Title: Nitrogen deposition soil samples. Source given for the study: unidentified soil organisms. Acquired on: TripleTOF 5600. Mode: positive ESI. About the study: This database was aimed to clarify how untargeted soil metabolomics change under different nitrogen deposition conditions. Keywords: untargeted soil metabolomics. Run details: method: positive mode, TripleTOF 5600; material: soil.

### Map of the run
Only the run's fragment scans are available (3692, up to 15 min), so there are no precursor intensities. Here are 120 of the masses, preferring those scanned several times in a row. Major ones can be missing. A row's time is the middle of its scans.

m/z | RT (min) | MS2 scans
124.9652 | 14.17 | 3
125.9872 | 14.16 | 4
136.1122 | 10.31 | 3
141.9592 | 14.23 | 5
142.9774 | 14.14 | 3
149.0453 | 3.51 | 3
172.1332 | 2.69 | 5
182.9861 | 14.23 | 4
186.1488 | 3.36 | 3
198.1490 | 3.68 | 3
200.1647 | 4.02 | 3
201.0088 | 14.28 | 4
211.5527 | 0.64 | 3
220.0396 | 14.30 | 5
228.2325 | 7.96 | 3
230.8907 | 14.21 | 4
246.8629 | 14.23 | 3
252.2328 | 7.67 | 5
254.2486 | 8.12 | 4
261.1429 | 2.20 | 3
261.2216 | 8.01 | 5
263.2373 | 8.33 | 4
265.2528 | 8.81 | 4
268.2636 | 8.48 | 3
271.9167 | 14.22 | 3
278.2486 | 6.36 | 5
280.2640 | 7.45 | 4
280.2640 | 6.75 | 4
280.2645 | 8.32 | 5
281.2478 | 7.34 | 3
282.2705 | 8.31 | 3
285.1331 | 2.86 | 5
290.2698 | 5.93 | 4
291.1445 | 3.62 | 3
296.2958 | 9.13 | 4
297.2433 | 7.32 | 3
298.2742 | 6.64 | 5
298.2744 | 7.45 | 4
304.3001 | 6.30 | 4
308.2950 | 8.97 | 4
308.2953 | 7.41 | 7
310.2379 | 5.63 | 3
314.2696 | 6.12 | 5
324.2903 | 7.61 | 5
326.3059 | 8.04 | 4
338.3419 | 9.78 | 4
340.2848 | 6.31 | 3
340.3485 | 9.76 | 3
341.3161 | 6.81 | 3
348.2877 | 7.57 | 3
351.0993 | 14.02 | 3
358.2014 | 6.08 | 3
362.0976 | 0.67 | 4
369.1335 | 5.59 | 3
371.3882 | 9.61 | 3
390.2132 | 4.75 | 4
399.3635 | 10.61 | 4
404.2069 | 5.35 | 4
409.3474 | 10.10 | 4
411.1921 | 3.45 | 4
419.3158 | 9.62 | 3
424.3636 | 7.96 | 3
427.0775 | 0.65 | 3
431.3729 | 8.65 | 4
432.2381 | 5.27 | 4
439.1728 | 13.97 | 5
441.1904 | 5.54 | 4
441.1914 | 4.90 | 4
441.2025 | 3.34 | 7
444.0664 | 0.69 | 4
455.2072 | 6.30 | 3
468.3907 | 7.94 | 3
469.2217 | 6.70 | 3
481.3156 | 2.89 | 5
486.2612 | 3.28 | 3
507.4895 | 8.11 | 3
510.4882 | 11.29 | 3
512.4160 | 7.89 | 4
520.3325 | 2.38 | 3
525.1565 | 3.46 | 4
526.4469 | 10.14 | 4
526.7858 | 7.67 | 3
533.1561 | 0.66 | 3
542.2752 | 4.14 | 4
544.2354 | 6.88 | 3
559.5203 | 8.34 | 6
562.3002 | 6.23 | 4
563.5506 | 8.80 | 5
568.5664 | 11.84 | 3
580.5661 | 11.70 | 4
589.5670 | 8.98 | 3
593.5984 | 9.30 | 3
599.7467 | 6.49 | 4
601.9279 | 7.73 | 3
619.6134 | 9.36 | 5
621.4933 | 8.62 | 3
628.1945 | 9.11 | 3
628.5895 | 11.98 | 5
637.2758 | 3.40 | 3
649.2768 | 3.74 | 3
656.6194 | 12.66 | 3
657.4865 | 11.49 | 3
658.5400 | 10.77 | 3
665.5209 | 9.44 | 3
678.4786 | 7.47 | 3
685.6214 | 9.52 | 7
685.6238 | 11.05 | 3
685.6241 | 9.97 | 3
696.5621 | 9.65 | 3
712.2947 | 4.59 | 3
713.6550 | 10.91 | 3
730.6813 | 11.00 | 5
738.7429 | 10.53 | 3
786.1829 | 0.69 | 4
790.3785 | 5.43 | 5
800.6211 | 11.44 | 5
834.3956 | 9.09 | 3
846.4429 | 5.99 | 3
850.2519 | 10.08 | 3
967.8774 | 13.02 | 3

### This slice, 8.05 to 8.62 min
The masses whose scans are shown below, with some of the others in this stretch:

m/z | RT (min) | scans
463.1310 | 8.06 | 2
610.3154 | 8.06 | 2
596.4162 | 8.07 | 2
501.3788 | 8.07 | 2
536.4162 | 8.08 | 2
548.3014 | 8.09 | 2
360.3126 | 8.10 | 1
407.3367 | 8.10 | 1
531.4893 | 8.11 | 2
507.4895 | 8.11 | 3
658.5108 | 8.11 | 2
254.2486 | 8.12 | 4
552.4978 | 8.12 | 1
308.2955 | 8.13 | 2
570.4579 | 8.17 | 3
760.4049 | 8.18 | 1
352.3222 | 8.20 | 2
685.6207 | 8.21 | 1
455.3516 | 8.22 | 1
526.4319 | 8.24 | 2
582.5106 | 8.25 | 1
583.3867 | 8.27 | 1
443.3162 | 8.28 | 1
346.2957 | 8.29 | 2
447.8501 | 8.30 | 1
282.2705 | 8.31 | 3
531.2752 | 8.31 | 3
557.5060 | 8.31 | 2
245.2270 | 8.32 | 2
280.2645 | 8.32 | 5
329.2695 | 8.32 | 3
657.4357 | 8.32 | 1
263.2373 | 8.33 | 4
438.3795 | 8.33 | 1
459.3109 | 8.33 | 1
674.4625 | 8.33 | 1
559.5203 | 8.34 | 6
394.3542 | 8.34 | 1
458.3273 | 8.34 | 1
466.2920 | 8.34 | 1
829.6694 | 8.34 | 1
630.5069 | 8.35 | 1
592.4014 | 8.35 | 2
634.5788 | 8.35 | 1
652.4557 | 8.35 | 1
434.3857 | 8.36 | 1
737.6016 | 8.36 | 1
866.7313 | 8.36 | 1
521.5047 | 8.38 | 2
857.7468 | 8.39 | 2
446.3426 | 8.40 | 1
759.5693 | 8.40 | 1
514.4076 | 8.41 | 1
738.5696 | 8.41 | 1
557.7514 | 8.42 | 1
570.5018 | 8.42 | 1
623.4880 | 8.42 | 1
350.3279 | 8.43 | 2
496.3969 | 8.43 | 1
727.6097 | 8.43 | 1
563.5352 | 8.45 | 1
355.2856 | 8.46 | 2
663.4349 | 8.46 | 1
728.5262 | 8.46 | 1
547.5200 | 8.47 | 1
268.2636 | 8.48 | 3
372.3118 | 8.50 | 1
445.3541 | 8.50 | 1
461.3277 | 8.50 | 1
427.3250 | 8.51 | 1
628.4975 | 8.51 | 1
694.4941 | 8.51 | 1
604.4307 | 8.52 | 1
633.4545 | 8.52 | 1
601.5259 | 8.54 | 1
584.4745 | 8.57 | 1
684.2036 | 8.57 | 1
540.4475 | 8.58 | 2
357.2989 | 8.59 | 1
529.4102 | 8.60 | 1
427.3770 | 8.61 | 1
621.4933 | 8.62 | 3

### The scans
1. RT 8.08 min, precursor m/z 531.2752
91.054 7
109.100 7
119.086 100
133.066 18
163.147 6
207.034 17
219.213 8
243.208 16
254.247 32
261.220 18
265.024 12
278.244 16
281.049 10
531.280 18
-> Tentative composition C33H39O6+. This ion alone may not settle the call.
Peak assignments:
91.054 C7H7+
119.086 C9H11+
133.066 C9H9O+
163.147 C12H19+
219.213 C16H27+
261.220 C18H29O+
531.280 C33H39O6+ (precursor)

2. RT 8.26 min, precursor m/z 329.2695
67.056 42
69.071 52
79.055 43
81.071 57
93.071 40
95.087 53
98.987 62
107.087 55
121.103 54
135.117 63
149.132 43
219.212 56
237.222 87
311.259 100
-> Likely formula C19H36O4 ([M+H]+, ion C19H37O4+).
Peak assignments:
69.071 C5H9+
79.055 C6H7+
81.071 C6H9+
93.071 C7H9+
95.087 C7H11+
107.087 C8H11+
121.103 C9H13+
135.117 C10H15+
149.132 C11H17+
219.212 C16H27+
237.222 C16H29O+ (C3H8O3 lost)
311.259 C19H35O3+ (H2O lost)

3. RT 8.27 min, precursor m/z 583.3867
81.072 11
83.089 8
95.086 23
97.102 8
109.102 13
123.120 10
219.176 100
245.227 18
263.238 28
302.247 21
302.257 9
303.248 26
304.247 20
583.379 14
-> Fragments with one fitting formula: 109.102 C8H13+, 97.102 C7H13+, 95.086 C7H11+.

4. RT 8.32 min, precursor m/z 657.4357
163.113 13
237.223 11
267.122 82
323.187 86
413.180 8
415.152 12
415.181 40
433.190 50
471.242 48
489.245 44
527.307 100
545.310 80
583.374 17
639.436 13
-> Tentative composition C39H61O8+.
Candidates for C39H60O8 [M+H]+, with the chance of each:
CC(C)(C)c1cc(CCC(=O)OCC(CO)(CO)COC(=O)CCc2cc(C(C)(C)C)c(O)c(C(C)(C)C)c2)cc(C(C)(C)C)c1O 38%
something else 62%
Peak assignments:
163.113 C11H15O+
237.223 C16H29O+
267.122 C14H19O5+
323.187 C18H27O5+
415.181 C23H27O7+
433.190 C23H29O8+
471.242 C27H35O7+ (C12H26O lost)
489.245 C27H37O8+ (C12H24 lost)
545.310 C31H45O8+ (C8H16 lost)

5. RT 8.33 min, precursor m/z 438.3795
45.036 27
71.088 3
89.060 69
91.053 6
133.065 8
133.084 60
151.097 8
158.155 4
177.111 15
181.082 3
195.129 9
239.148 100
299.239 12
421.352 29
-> Likely formula C23H48O6 ([M+NH4]+, ion C23H52NO6+).
Candidates for C23H48O6 [M+NH4]+, with the chance of each:
2-[2-[2-[2-(2-tridecoxyethoxy)ethoxy]ethoxy]ethoxy]ethanol, CCCCCCCCCCCCCOCCOCCOCCOCCOCCO 13%
CCCCCCCCCCCC(C)OCCOCCOCCOCCOCCO (in silico) 8%
CCCCCCCC(CCCCC)OCCOCCOCCOCCOCCO 3%
something else 76%
Peak assignments:
91.053 C7H7+
133.065 C9H9O+
151.097 C6H15O4+
239.148 C10H23O6+ (C13H29N lost)
421.352 C23H49O6+ (NH3 lost)

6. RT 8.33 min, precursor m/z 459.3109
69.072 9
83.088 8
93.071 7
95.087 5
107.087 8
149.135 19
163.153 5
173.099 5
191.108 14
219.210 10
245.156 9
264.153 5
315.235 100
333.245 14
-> Comes out with scan 5, and together they fit one molecule, C23H48O6, as [M+NH4]+ there and [M+K]+ here. From this scan alone: Likely formula C28H42O5 ([M+H]+, ion C28H43O5+). Likely class: Prenol lipids.
Candidates for C28H42O5 [M+H]+, with the chance of each:
Chaxine B, CC(C)C(C)C=CC(C)C1CCC2C(=CC(=O)OC3(C)CCC(O)CC3=O)C(=O)CCC21C 41%
CC(C)C(C)C=CC(C)C1CCC2C(=CC(=O)OC3CCC(C)(O)C(=O)C3)C(=O)CCC21C 16%
something else 43%
Peak assignments:
93.071 C7H9+
95.087 C7H11+
107.087 C8H11+
191.108 C12H15O2+
219.210 C16H27+
245.156 C16H21O2+
315.235 C21H31O2+ (C7H12O3 lost)
333.245 C21H33O3+ (C7H10O2 lost)

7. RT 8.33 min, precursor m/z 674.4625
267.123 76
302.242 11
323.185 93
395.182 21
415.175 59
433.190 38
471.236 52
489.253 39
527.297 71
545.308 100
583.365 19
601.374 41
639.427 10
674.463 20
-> Likely CC(C)(C)c1cc(CCC(=O)OCC(CO)(CO)COC(=O)CCc2cc(C(C)(C)C)c(O)c(C(C)(C)C)c2)cc(C(C)(C)C)c1O (C39H60O8, [M+NH4]+). Likely class: Benzene and substituted derivatives.
Candidates for C39H60O8 [M+NH4]+, with the chance of each:
CC(C)(C)c1cc(CCC(=O)OCC(CO)(CO)COC(=O)CCc2cc(C(C)(C)C)c(O)c(C(C)(C)C)c2)cc(C(C)(C)C)c1O 70%
something else 30%
Peak assignments:
267.123 C14H19O5+
323.185 C18H27O5+
433.190 C23H29O8+
489.253 C27H37O8+ (C12H27N lost)
545.308 C31H45O8+ (C8H19N lost)
601.374 C35H53O8+ (C4H11N lost)
639.427 C39H59O7+ (H2O + NH3 lost)
674.463 C39H64NO8+ (precursor)

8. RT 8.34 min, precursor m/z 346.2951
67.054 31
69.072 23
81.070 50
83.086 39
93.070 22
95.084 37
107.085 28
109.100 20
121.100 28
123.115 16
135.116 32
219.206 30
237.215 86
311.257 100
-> Elutes with scan 2, and the two masses fit one molecule, C19H36O4, as [M+H]+ there and [M+NH4]+ here. That would make the ion C19H40NO4+.
Peak assignments:
67.054 C5H7+
81.070 C6H9+
83.086 C6H11+
93.070 C7H9+
95.084 C7H11+
107.085 C8H11+
109.100 C8H13+
121.100 C9H13+
311.257 C19H35O3+ (H2O + NH3 lost)

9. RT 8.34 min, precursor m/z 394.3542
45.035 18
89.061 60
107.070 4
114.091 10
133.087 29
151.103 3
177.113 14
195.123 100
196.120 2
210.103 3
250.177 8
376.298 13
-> Likely formula C21H44O5 ([M+NH4]+, ion C21H48NO5+).
Candidates for C21H44O5 [M+NH4]+, with the chance of each:
2-[2-[2-(2-tridecoxyethoxy)ethoxy]ethoxy]ethanol, CCCCCCCCCCCCCOCCOCCOCCOCCO 13%
2-[2-[2-(2-tridecan-7-yloxyethoxy)ethoxy]ethoxy]ethanol, CCCCCCC(CCCCCC)OCCOCCOCCOCCO 6%
CCCCCCCCCCCC(C)OCCOCCOCCOCCO (in silico) 4%
something else 77%
Peak assignments:
107.070 C4H11O3+
195.123 C8H19O5+ (C13H29N lost)

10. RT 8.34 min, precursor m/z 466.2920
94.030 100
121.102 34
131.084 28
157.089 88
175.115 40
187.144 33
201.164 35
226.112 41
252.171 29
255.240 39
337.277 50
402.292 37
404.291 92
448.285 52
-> Losses from the precursor: H2O to 448.285. Fragments with one fitting formula: 121.102 C9H13+.

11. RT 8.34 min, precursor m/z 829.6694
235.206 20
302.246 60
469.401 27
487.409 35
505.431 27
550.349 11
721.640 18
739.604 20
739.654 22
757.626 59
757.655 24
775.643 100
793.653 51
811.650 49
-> Losses from the precursor: 2 H2O to 793.653, 3 H2O to 775.643.

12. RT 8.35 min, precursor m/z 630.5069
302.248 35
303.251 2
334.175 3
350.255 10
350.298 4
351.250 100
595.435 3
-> Tentative composition C32H70NO10+. The selected precursor is its M+2 isotope peak.

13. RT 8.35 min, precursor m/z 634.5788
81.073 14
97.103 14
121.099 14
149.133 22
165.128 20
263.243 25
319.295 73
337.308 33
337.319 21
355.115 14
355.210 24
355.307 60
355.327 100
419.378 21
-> Tentative composition C40H76NO4+. Some main peaks are unassigned, so the spectrum may be mixed.

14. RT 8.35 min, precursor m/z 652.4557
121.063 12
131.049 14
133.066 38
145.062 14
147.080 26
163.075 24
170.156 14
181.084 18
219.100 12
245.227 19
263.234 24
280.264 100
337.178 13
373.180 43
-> Fragments with one fitting formula: 170.156 C10H20NO+.

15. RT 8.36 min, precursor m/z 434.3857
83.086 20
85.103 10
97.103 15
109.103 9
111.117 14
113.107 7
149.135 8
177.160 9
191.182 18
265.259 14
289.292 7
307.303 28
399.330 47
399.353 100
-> Fragments with one fitting formula: 113.107 C6H13N2+, 111.117 C8H15+, 85.103 C6H13+, 83.086 C6H11+.

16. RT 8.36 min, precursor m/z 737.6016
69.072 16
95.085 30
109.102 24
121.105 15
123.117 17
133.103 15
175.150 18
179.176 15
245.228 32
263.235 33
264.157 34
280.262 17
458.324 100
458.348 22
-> Fragments with one fitting formula: 109.102 C8H13+.

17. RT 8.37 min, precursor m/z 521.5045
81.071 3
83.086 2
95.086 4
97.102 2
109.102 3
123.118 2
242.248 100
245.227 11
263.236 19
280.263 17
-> Candidate ion formulas, none certain: C33H65N2O2+, score 0.42.

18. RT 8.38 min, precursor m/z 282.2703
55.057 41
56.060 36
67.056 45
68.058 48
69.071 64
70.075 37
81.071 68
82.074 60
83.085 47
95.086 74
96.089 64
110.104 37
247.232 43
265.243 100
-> Tentative composition C18H34NO+. The selected precursor is its M+2 isotope peak.

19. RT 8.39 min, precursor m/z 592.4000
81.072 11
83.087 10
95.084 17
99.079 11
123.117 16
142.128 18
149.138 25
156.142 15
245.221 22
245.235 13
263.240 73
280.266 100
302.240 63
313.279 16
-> Fragments with one fitting formula: 83.087 C6H11+, 81.072 C6H9+.

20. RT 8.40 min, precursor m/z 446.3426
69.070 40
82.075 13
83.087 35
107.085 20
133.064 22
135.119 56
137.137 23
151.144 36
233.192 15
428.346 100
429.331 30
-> Fragments with one fitting formula: 135.119 C10H15+, 83.087 C6H11+, 69.070 C5H9+.

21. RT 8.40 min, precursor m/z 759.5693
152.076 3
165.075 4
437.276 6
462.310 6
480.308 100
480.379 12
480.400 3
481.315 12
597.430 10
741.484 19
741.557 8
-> Candidate ion formulas, none certain: C41H80N2O8P+, score 0.17.

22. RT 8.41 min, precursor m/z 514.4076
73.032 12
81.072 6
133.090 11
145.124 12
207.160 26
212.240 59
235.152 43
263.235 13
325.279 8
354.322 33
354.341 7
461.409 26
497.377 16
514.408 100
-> No confident match or formula.

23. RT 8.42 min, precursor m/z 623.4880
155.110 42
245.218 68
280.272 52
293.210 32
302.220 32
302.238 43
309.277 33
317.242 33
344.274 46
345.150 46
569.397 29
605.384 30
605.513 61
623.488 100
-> No annotation.

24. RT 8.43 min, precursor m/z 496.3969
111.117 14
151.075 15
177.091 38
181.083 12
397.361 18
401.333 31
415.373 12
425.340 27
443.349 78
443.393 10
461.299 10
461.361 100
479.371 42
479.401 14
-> Losses from the precursor: NH3 to 479.371, H2O + NH3 to 461.361. Fragments with one fitting formula: 111.117 C8H15+.

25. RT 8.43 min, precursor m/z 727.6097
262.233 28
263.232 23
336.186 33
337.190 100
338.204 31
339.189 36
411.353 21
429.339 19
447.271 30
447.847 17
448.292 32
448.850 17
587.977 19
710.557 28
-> Unknown.

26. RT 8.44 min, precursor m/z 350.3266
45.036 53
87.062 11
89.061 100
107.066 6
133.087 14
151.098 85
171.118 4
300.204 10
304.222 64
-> Likely formula C19H40O4 ([M+NH4]+, ion C19H44NO4+). Likely class: Organooxygen compounds.
Candidates for C19H40O4 [M+NH4]+, with the chance of each:
2-[2-(2-tridecoxyethoxy)ethoxy]ethanol, CCCCCCCCCCCCCOCCOCCOCCO 46%
2-[2-[2-(11-methyldodecoxy)ethoxy]ethoxy]ethanol, CC(C)CCCCCCCCCCOCCOCCOCCO 4%
1-[2-[2-(2-pentoxyethoxy)ethoxy]ethoxy]octane, CCCCCCCCOCCOCCOCCOCCCCC 4%
something else 46%
Peak assignments:
151.098 C6H15O4+ (C13H29N lost)

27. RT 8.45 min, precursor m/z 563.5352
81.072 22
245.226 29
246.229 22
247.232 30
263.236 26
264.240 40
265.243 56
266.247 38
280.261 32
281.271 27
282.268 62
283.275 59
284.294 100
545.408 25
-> Unassigned.

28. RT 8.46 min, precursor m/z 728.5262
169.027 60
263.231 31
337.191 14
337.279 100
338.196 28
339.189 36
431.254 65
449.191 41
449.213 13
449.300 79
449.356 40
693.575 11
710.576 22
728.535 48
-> Tentative composition C40H75NO8P+.
Peak assignments:
169.027 C4H10O5P+
337.191 C19H30O3P+
338.196 C18H28NO5+
431.254 C22H40O6P+

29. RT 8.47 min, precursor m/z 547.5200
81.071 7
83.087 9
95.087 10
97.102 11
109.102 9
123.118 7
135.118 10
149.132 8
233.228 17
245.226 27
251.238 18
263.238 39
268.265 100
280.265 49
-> Candidate ion formulas, none certain: C35H67N2O2+, score 0.53. If C35H67N2O2+: assigned ions: 280.265 C18H34NO+, 268.265 C17H34NO+, 263.238 C18H31O+, 251.238 C17H31O+, 245.226 C18H29+, 233.228 C17H29+, 149.132 C11H17+, 135.118 C10H15+, 123.118 C9H15+, 109.102 C8H13+, 97.102 C7H13+, 95.087 C7H11+, 83.087 C6H11+, 81.071 C6H9+.

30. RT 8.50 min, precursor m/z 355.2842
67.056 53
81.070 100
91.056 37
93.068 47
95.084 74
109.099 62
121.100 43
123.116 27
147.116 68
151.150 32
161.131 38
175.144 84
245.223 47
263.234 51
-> Comes out with scan 26, and together they fit one molecule, C19H40O4, as [M+NH4]+ there and [M+Na]+ here. From this scan alone: Ion formula C21H39O4+; adduct and structure open. This scan alone may not settle the call.

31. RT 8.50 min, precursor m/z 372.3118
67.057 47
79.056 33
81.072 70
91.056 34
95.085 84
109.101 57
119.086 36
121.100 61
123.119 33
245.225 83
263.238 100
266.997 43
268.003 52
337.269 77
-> Level 3: C21H38O4 | [M+NH4]+ | MG 18:2 or isomer. The chain is known only by its carbons and double bonds.
Peak assignments:
81.072 C6H9+
91.056 C7H7+
95.085 C7H11+
109.101 C8H13+
119.086 C9H11+
121.100 C9H13+
245.225 C18H29+
263.238 C18H31O+

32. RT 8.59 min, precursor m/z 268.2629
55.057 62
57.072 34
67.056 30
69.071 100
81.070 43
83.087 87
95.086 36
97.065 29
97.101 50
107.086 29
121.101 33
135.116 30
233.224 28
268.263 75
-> Ion formula C17H34NO+; adduct and structure open. Likely class: Fatty Acyls.
Peak assignments:
67.056 C5H7+
69.071 C5H9+ (C12H25NO lost)
81.070 C6H9+ (C11H25NO lost)
83.087 C6H11+ (C11H23NO lost)
95.086 C7H11+ (C10H23NO lost)
97.065 C6H9O+ (C11H25N lost)
97.101 C7H13+ (C10H21NO lost)
107.086 C8H11+
121.101 C9H13+
135.116 C10H15+
268.263 C17H34NO+ (precursor)

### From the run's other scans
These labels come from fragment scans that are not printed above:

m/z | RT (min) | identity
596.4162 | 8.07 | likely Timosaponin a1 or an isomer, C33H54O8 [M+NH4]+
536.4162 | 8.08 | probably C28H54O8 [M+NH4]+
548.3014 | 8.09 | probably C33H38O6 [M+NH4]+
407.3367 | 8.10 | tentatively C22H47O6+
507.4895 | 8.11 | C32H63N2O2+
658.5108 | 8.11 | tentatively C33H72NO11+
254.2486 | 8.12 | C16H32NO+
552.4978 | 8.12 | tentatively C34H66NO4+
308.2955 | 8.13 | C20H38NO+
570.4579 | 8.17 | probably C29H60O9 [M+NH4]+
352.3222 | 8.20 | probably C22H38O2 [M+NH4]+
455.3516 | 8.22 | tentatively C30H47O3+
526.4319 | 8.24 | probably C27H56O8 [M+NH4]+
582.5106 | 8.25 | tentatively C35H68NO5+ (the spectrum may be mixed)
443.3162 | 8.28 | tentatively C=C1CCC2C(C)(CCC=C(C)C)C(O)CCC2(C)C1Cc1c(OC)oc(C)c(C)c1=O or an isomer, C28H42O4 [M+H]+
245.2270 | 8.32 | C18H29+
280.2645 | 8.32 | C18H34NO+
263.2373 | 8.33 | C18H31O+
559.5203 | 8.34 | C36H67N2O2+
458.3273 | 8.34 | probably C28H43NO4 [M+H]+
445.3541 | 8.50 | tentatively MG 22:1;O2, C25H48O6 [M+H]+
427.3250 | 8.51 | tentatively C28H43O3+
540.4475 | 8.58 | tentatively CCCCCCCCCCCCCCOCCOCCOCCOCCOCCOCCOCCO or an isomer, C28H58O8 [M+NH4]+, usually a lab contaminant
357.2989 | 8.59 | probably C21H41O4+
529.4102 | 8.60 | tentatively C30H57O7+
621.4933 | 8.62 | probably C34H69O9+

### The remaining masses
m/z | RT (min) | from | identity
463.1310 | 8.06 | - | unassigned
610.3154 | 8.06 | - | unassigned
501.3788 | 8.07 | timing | probably [M+H-H2O]+ of the molecule that gives 536.4162 (C28H54O8)
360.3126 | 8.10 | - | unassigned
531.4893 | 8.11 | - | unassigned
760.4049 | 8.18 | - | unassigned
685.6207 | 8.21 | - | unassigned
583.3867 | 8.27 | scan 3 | unassigned
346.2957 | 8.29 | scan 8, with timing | probably [M+NH4]+ of the molecule that gives 329.2695 (C19H36O4)
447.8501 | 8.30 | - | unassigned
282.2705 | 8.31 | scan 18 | perhaps an isotope peak of C18H34NO+
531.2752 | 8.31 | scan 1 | tentatively C33H39O6+
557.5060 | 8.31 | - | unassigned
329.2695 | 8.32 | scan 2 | probably C19H36O4 [M+H]+
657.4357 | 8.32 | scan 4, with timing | probably [M+H]+ of the molecule that gives 674.4625 (C39H60O8), usually a lab contaminant
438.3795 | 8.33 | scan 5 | probably C23H48O6 [M+NH4]+
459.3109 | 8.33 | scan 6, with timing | probably C28H42O5 [M+H]+, though it may just be [M+K]+ of the molecule that gives 438.3795 (C23H48O6)
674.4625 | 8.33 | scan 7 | likely CC(C)(C)c1cc(CCC(=O)OCC(CO)(CO)COC(=O)CCc2cc(C(C)(C)C)c(O)c(C(C)(C)C)c2)cc(C(C)(C)C)c1O, C39H60O8 [M+NH4]+, usually a lab contaminant
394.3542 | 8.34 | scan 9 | probably C21H44O5 [M+NH4]+
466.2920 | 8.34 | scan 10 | unassigned
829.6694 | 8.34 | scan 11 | unassigned
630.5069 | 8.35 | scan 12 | perhaps an isotope peak of C32H70NO10+
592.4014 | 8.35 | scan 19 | unassigned
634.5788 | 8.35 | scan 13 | tentatively C40H76NO4+ (the spectrum may be mixed)
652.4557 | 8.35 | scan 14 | unassigned
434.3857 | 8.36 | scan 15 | unassigned
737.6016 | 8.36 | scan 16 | unassigned
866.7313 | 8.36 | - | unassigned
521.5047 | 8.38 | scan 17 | unassigned
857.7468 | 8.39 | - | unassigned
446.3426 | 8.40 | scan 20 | unassigned
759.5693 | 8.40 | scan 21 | unassigned
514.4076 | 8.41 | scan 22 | unassigned
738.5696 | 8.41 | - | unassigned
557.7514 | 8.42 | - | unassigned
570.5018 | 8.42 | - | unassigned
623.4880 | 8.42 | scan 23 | unassigned
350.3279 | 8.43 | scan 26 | probably C19H40O4 [M+NH4]+
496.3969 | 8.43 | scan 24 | unassigned
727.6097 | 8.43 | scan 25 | unassigned
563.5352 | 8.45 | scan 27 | unassigned
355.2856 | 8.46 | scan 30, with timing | probably [M+H]+ of the molecule that gives 372.3118 (tentatively MG 18:2 or an isomer)
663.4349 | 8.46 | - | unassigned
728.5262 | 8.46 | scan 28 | tentatively C40H75NO8P+
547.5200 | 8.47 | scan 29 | unassigned
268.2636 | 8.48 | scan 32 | C17H34NO+
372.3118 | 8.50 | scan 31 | tentatively MG 18:2 or an isomer, C21H38O4 [M+NH4]+
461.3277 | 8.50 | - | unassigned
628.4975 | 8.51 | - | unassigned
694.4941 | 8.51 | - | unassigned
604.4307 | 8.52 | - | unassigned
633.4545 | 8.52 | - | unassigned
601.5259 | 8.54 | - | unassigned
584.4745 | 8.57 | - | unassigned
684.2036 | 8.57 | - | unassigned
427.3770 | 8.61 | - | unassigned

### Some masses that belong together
- At 8.08 min, 2 masses probably come from one molecule, C28H54O8: 536.4162 [M+NH4]+ and 501.3788 [M+H-H2O]+.
- At 8.32 min, 2 masses probably come from one molecule, C19H36O4: 329.2695 [M+H]+ and 346.2957 [M+NH4]+.
- At 8.33 min, 2 masses probably come from one molecule, likely CC(C)(C)c1cc(CCC(=O)OCC(CO)(CO)COC(=O)CCc2cc(C(C)(C)C)c(O)c(C(C)(C)C)c2)cc(C(C)(C)C)c1O (C39H60O8), usually a lab contaminant: 674.4625 [M+NH4]+ and 657.4357 [M+H]+.
- At 8.50 min, 2 masses probably come from one molecule, tentatively MG 18:2 or an isomer (C21H38O4): 372.3118 [M+NH4]+ and 355.2856 [M+H]+.